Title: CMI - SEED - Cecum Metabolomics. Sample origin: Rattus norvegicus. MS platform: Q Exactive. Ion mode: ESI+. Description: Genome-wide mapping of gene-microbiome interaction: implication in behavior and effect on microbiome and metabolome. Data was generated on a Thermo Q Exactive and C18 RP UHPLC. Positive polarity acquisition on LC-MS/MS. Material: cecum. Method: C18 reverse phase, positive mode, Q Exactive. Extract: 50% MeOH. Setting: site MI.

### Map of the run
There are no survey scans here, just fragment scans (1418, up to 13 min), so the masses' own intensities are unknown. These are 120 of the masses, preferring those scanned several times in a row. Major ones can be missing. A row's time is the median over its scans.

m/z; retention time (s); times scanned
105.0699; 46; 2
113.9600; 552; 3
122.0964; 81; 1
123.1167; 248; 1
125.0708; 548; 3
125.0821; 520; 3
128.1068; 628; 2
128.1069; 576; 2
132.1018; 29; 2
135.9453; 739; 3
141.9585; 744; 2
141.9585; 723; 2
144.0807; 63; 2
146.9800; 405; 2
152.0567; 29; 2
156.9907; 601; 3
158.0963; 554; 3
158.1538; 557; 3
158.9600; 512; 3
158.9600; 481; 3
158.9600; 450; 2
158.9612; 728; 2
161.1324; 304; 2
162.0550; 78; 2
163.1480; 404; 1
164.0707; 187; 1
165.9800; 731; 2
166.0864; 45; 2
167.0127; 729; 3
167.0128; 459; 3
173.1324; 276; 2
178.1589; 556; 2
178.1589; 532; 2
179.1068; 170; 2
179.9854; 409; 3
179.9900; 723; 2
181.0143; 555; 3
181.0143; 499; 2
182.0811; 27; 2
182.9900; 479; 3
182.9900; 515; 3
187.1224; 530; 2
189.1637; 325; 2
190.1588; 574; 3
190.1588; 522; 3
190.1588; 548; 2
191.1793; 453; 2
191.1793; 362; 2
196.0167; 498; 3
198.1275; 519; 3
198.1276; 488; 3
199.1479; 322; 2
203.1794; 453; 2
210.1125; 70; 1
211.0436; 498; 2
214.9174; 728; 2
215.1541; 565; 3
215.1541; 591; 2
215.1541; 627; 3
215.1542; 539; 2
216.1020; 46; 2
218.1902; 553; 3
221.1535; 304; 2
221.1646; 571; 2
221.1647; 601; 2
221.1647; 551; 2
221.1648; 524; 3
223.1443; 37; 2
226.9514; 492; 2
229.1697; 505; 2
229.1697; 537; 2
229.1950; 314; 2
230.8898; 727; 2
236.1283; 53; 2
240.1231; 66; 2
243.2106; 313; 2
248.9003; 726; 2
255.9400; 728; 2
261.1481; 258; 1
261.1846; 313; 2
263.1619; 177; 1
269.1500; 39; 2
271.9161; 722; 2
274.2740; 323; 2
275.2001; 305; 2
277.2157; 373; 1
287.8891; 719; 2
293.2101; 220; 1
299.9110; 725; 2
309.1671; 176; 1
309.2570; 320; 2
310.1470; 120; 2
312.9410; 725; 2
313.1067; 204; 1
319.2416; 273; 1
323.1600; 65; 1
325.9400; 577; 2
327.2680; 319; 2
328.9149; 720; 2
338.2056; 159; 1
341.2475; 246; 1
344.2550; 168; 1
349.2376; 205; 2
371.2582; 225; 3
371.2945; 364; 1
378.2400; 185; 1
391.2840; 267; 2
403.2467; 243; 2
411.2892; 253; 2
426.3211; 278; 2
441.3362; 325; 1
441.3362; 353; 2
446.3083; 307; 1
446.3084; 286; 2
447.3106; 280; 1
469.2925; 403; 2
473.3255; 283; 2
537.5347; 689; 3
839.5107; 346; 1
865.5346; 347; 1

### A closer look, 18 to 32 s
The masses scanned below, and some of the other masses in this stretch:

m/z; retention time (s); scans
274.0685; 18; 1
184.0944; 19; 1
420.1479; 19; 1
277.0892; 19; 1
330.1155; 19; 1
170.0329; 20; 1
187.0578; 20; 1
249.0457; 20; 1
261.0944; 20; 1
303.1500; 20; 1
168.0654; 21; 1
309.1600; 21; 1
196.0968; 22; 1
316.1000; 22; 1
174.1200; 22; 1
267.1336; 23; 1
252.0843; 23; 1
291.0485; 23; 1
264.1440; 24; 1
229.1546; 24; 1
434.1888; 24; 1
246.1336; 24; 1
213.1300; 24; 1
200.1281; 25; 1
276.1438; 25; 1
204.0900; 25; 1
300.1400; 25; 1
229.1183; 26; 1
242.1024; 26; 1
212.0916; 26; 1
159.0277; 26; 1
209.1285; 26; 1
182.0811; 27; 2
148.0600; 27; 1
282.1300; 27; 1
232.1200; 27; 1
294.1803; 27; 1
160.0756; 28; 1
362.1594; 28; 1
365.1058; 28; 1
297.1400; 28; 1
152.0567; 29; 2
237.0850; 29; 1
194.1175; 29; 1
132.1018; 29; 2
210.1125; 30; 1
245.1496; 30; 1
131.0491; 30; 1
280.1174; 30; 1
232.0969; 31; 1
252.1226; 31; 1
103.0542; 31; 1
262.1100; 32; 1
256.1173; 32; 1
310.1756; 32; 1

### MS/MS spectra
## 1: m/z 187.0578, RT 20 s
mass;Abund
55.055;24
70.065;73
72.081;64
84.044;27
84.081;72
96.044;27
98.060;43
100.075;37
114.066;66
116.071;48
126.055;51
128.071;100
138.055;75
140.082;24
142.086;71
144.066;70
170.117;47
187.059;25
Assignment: Fragments with one fitting formula: 114.066 C4H8N3O+, 96.044 C5H6NO+, 84.044 C4H6NO+, 55.055 C4H7+.

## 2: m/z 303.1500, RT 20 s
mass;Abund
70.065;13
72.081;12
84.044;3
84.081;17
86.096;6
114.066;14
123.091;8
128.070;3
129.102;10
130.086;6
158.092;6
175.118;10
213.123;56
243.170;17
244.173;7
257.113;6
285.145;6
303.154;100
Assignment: Fragments with one fitting formula: 129.102 C6H13N2O+, 114.066 C4H8N3O+, 84.081 C5H10N+, 72.081 C4H10N+, 70.065 C4H8N+.

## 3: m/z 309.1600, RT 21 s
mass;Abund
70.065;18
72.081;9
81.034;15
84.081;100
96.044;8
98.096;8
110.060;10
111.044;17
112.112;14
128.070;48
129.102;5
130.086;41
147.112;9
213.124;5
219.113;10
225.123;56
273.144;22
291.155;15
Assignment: Fragments with one fitting formula: 130.086 C6H12NO2+, 128.070 C6H10NO2+, 111.044 C6H7O2+, 84.081 C5H10N+, 70.065 C4H8N+.

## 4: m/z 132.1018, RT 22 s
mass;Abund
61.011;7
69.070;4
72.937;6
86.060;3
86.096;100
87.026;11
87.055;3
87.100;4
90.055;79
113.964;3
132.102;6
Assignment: Ion C6H14NO2+, likely [M+H]+ of C6H13NO2; structure open. A better scan would help confirm this.
Structure candidates for C6H13NO2 [M+H]+, most likely first: 2-(propan-2-ylamino)propanoic acid, CC(C)NC(C)C(=O)O (0.23) | Leucine, CC(C)CC(N)C(=O)O (0.07) | not listed (0.70)

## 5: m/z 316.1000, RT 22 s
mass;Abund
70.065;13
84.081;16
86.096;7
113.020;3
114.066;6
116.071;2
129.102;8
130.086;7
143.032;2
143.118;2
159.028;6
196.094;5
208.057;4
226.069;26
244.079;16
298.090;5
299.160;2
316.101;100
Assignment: [M+Na]+ of C11H19NO8, probably N-Acetylmuramic Acid, CC(=O)NC1C(O)OC(CO)C(O)C1OC(C)C(=O)O.
Structure candidates for C11H19NO8 [M+Na]+, most likely first: N-Acetylmuramic Acid, CC(=O)NC1C(O)OC(CO)C(O)C1OC(C)C(=O)O (0.88) | not listed (0.12)

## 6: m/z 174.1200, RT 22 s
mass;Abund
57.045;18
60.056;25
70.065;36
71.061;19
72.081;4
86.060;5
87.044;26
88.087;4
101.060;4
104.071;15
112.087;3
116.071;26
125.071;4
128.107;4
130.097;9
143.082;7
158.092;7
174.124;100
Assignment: Not annotated.

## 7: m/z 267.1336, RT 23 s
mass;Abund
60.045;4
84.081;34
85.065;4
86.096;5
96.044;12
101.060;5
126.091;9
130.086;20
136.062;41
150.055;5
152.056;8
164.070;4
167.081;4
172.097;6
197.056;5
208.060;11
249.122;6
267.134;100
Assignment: Composition C13H19N2O4+; not identified further. Another ion of the same compound would help confirm this.

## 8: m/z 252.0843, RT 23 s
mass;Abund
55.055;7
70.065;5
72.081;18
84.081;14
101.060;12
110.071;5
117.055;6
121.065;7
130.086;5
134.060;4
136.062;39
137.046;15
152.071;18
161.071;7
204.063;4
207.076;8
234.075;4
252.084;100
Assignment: Composition C10H15NNaO5+; not identified further. Another ion of the same compound would help confirm this.

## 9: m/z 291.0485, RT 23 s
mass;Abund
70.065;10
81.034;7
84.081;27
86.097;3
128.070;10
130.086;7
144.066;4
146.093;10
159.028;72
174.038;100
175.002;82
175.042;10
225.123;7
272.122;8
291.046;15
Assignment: Candidate ion formulas, none certain: C8H12N4O6P+ 0.15. Fragments with one fitting formula: 130.086 C6H12NO2+, 128.070 C6H10NO2+, 84.081 C5H10N+, 81.034 C5H5O+, 70.065 C4H8N+.

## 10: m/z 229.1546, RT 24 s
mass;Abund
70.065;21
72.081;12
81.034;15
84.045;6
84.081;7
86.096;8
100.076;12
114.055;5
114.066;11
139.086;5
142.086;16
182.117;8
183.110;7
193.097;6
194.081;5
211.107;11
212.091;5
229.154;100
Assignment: Tentative composition C11H21N2O3+.

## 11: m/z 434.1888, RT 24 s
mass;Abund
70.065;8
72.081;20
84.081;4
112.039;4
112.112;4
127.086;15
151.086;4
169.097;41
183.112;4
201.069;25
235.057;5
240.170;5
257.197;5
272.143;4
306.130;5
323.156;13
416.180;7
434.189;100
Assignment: Ion C17H32N5O4S2+, likely [M+H]+ of C17H31N5O4S2; structure open. Likely class: Carboxylic acids and derivatives.

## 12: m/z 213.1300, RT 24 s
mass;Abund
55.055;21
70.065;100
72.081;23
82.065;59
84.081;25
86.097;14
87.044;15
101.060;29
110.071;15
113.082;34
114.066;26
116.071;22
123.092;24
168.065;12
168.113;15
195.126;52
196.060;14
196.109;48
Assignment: Fragments with one fitting formula: 55.055 C4H7+.

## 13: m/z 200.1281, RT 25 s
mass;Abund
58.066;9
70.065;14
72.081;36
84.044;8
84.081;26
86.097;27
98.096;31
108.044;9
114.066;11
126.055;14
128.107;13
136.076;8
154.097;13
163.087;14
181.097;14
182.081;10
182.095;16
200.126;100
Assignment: Candidate ion formulas, none certain: C10H18NO3+ 0.84. If C10H18NO3+: assigned ions: 98.096 C6H12N+, 72.081 C4H10N+.

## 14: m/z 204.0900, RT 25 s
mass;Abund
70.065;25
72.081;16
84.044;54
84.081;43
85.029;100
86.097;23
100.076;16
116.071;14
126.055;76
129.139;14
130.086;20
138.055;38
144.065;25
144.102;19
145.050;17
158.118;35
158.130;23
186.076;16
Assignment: Fragments with one fitting formula: 138.055 C7H8NO2+, 86.097 C5H12N+, 84.081 C5H10N+, 84.044 C4H6NO+, 70.065 C4H8N+.

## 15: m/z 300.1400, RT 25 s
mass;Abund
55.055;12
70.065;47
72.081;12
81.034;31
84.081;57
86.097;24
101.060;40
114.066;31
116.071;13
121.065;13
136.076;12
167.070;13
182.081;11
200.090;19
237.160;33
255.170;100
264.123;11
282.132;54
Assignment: Fragments with one fitting formula: 101.060 C5H9O2+, 86.097 C5H12N+, 84.081 C5H10N+, 81.034 C5H5O+, 70.065 C4H8N+.

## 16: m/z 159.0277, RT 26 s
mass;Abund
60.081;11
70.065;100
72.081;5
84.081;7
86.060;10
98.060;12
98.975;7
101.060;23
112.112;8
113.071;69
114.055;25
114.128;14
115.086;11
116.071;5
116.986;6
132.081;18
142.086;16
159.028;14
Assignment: Composition C5H4N4NaO+; not identified further. May be an in-source fragment. Much of the strong signal is not assigned to this ion.

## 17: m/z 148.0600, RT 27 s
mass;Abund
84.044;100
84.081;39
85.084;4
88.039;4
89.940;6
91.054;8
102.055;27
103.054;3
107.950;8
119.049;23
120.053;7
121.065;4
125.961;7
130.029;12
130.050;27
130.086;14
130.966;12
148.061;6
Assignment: [M+H]+ of C5H9NO4, probably glutamic acid, NC(CCC(=O)O)C(=O)O. A better scan would help confirm this.
Structure candidates for C5H9NO4 [M+H]+, most likely first: glutamic acid, NC(CCC(=O)O)C(=O)O (0.82) | not listed (0.18)

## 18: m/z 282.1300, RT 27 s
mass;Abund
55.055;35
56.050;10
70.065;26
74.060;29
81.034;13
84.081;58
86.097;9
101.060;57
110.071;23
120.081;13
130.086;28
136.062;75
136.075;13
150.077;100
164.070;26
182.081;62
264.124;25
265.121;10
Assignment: Fragments with one fitting formula: 150.077 C6H8N5+, 136.062 C5H6N5+, 101.060 C5H9O2+, 84.081 C5H10N+, 55.055 C4H7+.

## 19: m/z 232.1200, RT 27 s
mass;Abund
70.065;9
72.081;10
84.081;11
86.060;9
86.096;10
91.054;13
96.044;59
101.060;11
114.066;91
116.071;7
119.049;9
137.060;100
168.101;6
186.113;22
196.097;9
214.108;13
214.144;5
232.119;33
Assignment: Fragments with one fitting formula: 114.066 C4H8N3O+, 101.060 C5H9O2+, 96.044 C5H6NO+, 84.081 C5H10N+, 72.081 C4H10N+.

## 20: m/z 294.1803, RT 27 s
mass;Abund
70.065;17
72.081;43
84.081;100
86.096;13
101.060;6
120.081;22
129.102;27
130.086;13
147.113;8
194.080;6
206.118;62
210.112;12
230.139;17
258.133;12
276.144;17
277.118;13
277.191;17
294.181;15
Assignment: Tentatively Lysylphenylalanine, NCCCCC(N)C(=O)NC(Cc1ccccc1)C(=O)O or a related isomer (C15H23N3O3, [M+H]+).

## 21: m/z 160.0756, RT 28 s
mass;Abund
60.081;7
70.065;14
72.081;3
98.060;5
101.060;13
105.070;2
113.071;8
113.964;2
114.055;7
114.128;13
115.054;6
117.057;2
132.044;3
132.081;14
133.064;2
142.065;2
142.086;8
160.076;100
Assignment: Assigned product ions: 132.081 C9H10N+, 115.054 C9H7+. Ion C10H10NO+, likely [M+H]+ of C10H9NO; structure open.

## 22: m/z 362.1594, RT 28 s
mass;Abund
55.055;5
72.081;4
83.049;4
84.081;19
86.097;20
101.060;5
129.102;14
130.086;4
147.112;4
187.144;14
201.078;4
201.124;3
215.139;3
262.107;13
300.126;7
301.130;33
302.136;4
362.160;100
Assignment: Fragments with one fitting formula: 129.102 C6H13N2O+, 101.060 C5H9O2+, 86.097 C5H12N+, 84.081 C5H10N+, 55.055 C4H7+.

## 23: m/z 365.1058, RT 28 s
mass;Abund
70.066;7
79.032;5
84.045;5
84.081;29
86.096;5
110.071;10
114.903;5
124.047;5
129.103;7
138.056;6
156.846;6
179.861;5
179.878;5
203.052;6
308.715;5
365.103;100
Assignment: Precursor loses C6H10O5 to 203.052. Fragments with one fitting formula: 129.103 C6H13N2O+, 110.071 C5H8N3+, 84.081 C5H10N+, 84.045 C4H6NO+, 70.066 C4H8N+.

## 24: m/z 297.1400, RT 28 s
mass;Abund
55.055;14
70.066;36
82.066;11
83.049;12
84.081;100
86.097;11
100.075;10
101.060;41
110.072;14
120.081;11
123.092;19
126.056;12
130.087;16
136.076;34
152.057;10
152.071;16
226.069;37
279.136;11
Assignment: Fragments with one fitting formula: 136.076 C8H10NO+, 130.087 C6H12NO2+, 123.092 C7H11N2+, 84.081 C5H10N+, 70.066 C4H8N+.

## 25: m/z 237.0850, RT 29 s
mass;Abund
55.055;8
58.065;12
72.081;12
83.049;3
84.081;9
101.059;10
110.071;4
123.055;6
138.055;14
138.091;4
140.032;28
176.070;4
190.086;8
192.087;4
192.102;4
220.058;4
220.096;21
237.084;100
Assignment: Tentative composition C9H14N2NaO4+.

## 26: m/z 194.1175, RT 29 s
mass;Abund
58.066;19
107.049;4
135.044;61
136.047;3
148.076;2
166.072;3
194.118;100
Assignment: Assigned ions: 135.044 C8H7O2+, 58.066 C3H8N+. Tentatively (4-carboxyphenyl)methyl-trimethylazanium, C[N+](C)(C)Cc1ccc(C(=O)O)cc1 (C11H16NO2, [M]+).
Structure candidates for C11H16NO2 [M]+, most likely first: (4-carboxyphenyl)methyl-trimethylazanium, C[N+](C)(C)Cc1ccc(C(=O)O)cc1 (0.57) | (3-carboxyphenyl)methyl-trimethylazanium, C[N+](C)(C)Cc1cccc(C(=O)O)c1 (0.06) | not listed (0.37)

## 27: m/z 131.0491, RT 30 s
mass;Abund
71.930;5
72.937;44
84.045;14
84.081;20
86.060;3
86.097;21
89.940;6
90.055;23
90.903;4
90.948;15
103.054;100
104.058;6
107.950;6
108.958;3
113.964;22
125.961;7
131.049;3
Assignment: Precursor loses CO to 103.054. Fragments with one fitting formula: 103.054 C8H7+, 84.081 C5H10N+.

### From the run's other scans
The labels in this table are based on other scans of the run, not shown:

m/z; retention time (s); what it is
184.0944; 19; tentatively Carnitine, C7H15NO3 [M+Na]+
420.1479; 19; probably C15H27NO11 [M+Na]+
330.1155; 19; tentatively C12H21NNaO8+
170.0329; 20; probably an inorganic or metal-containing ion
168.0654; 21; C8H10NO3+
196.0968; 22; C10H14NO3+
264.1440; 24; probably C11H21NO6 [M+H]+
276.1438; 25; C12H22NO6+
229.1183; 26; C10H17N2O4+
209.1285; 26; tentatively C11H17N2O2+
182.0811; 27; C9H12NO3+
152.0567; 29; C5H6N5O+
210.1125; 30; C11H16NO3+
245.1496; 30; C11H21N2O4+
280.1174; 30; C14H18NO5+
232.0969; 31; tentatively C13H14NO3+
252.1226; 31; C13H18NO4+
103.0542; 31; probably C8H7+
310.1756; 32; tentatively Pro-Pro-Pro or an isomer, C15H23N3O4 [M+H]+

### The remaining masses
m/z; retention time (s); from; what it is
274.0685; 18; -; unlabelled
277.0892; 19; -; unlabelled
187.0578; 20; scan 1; unlabelled
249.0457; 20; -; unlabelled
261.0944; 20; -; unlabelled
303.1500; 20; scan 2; unlabelled
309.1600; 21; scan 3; unlabelled
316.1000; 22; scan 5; likely N-Acetylmuramic Acid, C11H19NO8 [M+Na]+
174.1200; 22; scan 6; unlabelled
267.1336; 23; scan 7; probably C13H19N2O4+
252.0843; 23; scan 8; probably C10H15NNaO5+
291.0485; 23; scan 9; unlabelled
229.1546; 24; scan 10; tentatively C11H21N2O3+
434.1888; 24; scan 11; probably C17H31N5O4S2 [M+H]+
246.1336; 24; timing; probably [M+H-H2O]+ of the molecule that gives 264.1440 (C11H21NO6)
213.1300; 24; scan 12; unlabelled
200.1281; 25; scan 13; unlabelled
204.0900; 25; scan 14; unlabelled
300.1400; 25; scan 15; unlabelled
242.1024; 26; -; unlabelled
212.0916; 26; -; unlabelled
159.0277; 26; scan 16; probably C5H4N4NaO+ (the spectrum may be mixed)
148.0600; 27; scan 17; likely glutamic acid, C5H9NO4 [M+H]+
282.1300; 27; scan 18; unlabelled
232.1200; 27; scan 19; unlabelled
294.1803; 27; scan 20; tentatively Lysylphenylalanine or an isomer, C15H23N3O3 [M+H]+
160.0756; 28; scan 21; probably C10H9NO [M+H]+
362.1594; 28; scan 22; unlabelled
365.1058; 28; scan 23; unlabelled
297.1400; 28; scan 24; unlabelled
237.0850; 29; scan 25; tentatively C9H14N2NaO4+
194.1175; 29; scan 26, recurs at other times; tentatively (4-carboxyphenyl)methyl-trimethylazanium, C11H16NO2 [M]+, usually a lab contaminant (perhaps background, or a peak's tail)
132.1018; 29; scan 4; probably C6H13NO2 [M+H]+
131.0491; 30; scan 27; unlabelled
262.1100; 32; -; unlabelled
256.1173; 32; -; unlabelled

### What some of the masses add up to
- At 24 s, 2 masses probably come from one molecule, C11H21NO6: 264.1440 [M+H]+ and 246.1336 [M+H-H2O]+.